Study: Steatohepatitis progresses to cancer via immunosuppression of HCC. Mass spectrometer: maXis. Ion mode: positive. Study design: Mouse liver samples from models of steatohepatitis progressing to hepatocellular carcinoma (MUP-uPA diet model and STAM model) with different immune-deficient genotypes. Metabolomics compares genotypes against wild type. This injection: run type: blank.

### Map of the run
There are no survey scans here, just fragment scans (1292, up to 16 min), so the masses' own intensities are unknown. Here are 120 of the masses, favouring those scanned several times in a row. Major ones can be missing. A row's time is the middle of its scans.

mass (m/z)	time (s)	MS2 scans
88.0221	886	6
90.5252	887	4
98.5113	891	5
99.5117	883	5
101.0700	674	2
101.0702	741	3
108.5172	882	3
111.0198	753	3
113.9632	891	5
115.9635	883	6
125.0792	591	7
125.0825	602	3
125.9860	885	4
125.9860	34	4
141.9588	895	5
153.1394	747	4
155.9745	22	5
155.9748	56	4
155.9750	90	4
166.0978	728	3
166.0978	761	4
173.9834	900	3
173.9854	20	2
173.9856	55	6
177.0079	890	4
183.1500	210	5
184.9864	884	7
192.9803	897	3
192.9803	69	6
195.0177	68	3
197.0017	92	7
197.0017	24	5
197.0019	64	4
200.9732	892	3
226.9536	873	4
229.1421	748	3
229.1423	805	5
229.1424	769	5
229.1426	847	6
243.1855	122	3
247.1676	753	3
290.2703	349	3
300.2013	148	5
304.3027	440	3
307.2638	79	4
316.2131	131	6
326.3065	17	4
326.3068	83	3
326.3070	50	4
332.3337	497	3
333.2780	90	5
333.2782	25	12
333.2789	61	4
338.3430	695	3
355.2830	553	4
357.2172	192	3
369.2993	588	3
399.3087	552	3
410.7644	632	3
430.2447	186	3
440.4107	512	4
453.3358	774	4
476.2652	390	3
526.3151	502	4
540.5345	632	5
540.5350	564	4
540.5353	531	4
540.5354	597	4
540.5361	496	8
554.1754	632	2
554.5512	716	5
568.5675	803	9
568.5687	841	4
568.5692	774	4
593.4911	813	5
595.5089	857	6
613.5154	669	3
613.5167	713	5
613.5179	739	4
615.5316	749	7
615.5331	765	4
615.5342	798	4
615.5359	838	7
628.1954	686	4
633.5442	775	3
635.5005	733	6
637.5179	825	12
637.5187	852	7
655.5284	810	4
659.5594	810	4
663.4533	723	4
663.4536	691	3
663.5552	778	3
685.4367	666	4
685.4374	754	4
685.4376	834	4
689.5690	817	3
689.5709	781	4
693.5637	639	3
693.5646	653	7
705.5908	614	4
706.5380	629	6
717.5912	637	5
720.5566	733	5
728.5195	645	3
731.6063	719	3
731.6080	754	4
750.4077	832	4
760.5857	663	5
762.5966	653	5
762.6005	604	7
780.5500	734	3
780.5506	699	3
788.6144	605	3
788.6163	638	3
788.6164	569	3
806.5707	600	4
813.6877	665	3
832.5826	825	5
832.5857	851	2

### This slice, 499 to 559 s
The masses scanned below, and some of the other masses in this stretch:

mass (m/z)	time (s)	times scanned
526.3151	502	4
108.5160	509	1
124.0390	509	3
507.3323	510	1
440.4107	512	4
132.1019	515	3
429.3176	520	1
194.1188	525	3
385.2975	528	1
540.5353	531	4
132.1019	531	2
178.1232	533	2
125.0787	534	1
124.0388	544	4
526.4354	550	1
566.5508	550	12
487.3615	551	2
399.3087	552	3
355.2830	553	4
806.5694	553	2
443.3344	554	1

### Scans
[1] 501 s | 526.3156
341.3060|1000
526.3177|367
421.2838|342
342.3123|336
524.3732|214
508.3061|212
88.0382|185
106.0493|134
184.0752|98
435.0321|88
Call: Neutral losses: H2O to 508.3061. Likely the lipid LPS 18:0 (C24H48NO9P, [M+H]+).

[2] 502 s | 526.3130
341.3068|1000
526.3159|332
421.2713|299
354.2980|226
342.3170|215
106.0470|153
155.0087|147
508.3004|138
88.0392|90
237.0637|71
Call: Neutral losses: H2O to 508.3004. Peaks explained: 508.3004 C24H47NO8P+, 421.2713 C21H42O6P+, 354.2980 C21H40NO3+, 341.3068 C21H41O3+, 155.0087 C3H8O5P+, 88.0392 C3H6NO2+. Likely the lipid LPS 18:0 (C24H48NO9P, [M+H]+).

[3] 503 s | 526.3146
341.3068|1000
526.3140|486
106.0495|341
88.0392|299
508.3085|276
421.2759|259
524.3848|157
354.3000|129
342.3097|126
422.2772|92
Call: Assigned product ions: 354.3000 C21H40NO3+, 341.3068 C21H41O3+, 106.0495 C3H8NO3+, 88.0392 C3H6NO2+. Likely the lipid LPS 18:0 (C24H48NO9P, [M+H]+).

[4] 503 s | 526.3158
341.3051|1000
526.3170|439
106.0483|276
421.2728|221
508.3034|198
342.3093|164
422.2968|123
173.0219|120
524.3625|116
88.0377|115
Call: Neutral losses: H2O to 508.3034. Likely the lipid LPS 18:0 (C24H48NO9P, [M+H]+).

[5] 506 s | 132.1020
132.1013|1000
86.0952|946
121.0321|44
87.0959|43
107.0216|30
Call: Likely formula C6H13NO2 ([M+H]+, ion C6H14NO2+). Likely class: Carboxylic acids and derivatives.
Chance of each structure for C6H13NO2 [M+H]+: 0.34 Leucine, CC(C)CC(N)C(=O)O; 0.66 other

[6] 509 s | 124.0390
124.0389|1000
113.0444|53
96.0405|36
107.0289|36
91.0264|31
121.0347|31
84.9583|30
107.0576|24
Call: Best ion formula, uncertain: C6H6NO2+.

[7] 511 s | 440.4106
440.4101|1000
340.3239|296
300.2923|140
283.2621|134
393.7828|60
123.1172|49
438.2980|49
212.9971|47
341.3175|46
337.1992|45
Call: Best ion formula, uncertain: C27H54NO3+.

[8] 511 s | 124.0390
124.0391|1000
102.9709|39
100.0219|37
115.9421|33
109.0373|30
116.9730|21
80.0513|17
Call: Best ion formula, uncertain: C6H6NO2+.

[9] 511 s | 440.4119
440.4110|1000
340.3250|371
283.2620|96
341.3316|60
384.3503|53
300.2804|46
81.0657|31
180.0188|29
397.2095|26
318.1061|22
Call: Neutral losses: C4H8 to 384.3503. Best ion formula, uncertain: C27H54NO3+. This scan alone may not settle the call.

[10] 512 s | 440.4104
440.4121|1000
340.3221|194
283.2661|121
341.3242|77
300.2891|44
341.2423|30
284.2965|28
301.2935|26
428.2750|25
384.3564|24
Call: Peaks explained: 340.3221 C21H42NO2+, 300.2891 C18H38NO2+, 284.2965 C18H38NO+. Best ion formula, uncertain: C27H54NO3+.

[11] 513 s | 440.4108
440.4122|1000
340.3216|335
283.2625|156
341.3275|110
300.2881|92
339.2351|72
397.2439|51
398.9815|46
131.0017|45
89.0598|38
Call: Best ion formula, uncertain: C27H54NO3+. This scan alone may not settle the call.

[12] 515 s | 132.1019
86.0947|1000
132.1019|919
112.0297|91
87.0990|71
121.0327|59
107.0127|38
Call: Tentatively Leucine, CC(C)CC(N)C(=O)O or a related isomer (C6H13NO2, [M+H]+). Likely class: Carboxylic acids and derivatives.

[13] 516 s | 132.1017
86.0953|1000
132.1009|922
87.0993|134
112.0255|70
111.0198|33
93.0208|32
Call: Neutral losses: CH2O2 to 86.0953. Tentatively Leucine, CC(C)CC(N)C(=O)O or a related isomer (C6H13NO2, [M+H]+). Likely class: Carboxylic acids and derivatives. This scan alone may not settle the call.

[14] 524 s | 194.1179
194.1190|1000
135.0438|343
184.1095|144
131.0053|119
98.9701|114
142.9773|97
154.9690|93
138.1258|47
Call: Neutral losses: C3H9N to 135.0438. Likely formula C11H15NO2 ([M+H]+, ion C11H16NO2+).

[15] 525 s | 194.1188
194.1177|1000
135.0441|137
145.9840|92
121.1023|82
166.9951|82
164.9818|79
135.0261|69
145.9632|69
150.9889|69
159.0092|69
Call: Neutral losses: C3H9N to 135.0441. Best ion formula, uncertain: C11H16NO2+. This scan alone may not settle the call.

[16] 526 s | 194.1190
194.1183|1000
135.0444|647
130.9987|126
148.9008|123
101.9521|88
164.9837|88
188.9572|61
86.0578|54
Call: Neutral losses: C3H9N to 135.0444. Best ion formula, uncertain: C11H16NO2+. This scan alone may not settle the call.

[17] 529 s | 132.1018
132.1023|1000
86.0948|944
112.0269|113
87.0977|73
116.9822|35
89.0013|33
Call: Tentatively Leucine, CC(C)CC(N)C(=O)O or a related isomer (C6H13NO2, [M+H]+). Likely class: Carboxylic acids and derivatives.

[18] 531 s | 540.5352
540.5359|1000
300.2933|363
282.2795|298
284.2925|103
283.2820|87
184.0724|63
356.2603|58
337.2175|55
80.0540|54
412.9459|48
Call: Best ion formula, uncertain: C34H70NO3+. This scan alone may not settle the call.

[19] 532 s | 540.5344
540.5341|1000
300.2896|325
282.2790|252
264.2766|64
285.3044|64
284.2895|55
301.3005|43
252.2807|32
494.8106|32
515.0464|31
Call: Best ion formula, uncertain: C34H70NO3+. This scan alone may not settle the call.

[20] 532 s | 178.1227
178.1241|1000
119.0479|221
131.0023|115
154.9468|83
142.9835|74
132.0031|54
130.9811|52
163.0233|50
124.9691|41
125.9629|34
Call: Neutral losses: C3H9N to 119.0479. Best ion formula, uncertain: C11H16NO+.

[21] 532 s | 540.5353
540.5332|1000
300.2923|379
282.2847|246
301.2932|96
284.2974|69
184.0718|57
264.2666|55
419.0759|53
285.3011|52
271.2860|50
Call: Assigned product ions: 300.2923 C18H38NO2+, 284.2974 C18H38NO+. Best ion formula, uncertain: C34H70NO3+.

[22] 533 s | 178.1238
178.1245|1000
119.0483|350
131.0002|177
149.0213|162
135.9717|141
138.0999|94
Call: Ion formula C11H16NO+; adduct and structure open. This scan alone may not settle the call.

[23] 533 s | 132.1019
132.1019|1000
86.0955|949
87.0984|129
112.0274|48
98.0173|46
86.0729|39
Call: Neutral losses: CH2O2 to 86.0955. Likely formula C6H13NO2 ([M+H]+, ion C6H14NO2+). This scan alone may not settle the call.
Chance of each structure for C6H13NO2 [M+H]+: 0.23 Leucine, CC(C)CC(N)C(=O)O; 0.77 other

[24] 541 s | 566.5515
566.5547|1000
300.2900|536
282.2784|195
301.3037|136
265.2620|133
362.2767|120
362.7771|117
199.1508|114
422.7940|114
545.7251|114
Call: Best ion formula, uncertain: C36H72NO3+.

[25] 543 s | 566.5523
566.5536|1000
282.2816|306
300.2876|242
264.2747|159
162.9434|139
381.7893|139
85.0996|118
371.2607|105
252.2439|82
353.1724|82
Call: Best ion formula, uncertain: C36H72NO3+.

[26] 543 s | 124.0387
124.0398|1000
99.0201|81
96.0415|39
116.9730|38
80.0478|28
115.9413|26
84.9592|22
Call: Neutral losses: CO2 to 80.0478. Ion formula C6H6NO2+; adduct and structure open. This scan alone may not settle the call.

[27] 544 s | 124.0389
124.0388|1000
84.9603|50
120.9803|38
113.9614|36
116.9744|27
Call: Best ion formula, uncertain: C6H6NO2+.

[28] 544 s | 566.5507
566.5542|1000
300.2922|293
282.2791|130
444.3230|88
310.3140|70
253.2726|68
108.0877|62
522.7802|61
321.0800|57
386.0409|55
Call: Best ion formula, uncertain: C36H72NO3+.

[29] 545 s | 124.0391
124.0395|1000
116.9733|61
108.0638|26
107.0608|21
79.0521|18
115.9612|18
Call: Best ion formula, uncertain: C6H6NO2+.

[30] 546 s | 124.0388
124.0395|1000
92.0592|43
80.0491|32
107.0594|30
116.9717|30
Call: Neutral losses: CO2 to 80.0491. Best ion formula, uncertain: C6H6NO2+.

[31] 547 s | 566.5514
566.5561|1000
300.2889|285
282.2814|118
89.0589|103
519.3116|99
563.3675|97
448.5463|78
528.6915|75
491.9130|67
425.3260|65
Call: Best ion formula, uncertain: C36H72NO3+.

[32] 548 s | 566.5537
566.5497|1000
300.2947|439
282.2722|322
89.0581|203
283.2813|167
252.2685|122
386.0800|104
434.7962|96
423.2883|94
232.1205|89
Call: Best ion formula, uncertain: C36H72NO3+. This scan alone may not settle the call.

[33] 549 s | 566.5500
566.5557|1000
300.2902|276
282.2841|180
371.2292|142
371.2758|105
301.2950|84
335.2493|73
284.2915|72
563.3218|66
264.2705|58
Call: Assigned ions: 300.2902 C18H38NO2+, 284.2915 C18H38NO+, 264.2705 C18H34N+. Best ion formula, uncertain: C36H72NO3+.

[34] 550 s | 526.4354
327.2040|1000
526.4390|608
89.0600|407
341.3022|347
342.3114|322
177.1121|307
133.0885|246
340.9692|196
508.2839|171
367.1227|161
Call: Fragments with one fitting formula: 89.0600 C4H9O2+. Often a marker: 89.0600 (polyethylene glycol unit); isomers are possible.

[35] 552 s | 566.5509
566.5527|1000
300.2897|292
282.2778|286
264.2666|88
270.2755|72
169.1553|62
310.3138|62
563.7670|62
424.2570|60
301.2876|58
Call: [M+H]+ of Cer 18:1;O2/18:0, C36H71NO3 (rule-based lipid annotation). Double-bond positions are not determined.

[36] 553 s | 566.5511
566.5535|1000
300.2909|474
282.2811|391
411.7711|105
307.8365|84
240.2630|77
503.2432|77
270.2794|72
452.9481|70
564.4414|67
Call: Best ion formula, uncertain: C36H72NO3+.

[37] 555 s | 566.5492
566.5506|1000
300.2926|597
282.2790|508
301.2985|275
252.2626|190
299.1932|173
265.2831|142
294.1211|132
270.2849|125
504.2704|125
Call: Best ion formula, uncertain: C36H72NO3+.

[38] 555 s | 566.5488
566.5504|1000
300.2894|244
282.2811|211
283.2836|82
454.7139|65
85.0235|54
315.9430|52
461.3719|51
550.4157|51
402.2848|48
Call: Fragment formulas: 300.2894 C18H38NO2+, 282.2811 C18H36NO+. Best ion formula, uncertain: C36H72NO3+.

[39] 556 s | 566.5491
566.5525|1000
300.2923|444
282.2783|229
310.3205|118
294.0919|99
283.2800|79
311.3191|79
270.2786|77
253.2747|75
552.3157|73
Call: Best ion formula, uncertain: C36H72NO3+.

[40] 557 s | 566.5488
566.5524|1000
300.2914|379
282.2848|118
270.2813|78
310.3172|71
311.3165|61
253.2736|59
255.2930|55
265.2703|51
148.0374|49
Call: Best ion formula, uncertain: C36H72NO3+.
Chance of each structure for C36H71NO3 [M+H]+: 0.14 CCCCCCCCCCCCCCCCCC(=O)NCCCCCCCCCCCCCCCCCC(=O)O; 0.86 other

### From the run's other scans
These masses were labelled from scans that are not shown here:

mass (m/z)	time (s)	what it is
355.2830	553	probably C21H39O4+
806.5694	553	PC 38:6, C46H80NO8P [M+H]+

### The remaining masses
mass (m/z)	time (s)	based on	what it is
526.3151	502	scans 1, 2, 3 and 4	likely LPS 18:0, C24H48NO9P [M+H]+
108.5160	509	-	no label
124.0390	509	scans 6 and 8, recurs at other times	tentatively C6H6NO2+ (perhaps background, or a peak's tail)
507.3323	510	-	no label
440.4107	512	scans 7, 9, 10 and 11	tentatively C27H54NO3+
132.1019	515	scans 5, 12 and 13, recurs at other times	tentatively Leucine or an isomer, C6H13NO2 [M+H]+ (perhaps background, or a peak's tail)
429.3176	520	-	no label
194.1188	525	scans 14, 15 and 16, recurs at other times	probably C11H15NO2 [M+H]+ (perhaps background, or a peak's tail)
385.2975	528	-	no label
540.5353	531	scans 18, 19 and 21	tentatively C34H70NO3+
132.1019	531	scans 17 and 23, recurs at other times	tentatively Leucine or an isomer, C6H13NO2 [M+H]+ (perhaps background, or a peak's tail)
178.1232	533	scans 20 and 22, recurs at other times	tentatively C11H16NO+ (perhaps background, or a peak's tail)
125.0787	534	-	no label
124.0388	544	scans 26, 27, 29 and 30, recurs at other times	probably C6H6NO2+ (perhaps background, or a peak's tail)
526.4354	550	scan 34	no label
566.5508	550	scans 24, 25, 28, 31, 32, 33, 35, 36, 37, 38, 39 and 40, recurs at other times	Cer 18:1;O2/18:0, C36H71NO3 [M+H]+ (perhaps background, or a peak's tail)
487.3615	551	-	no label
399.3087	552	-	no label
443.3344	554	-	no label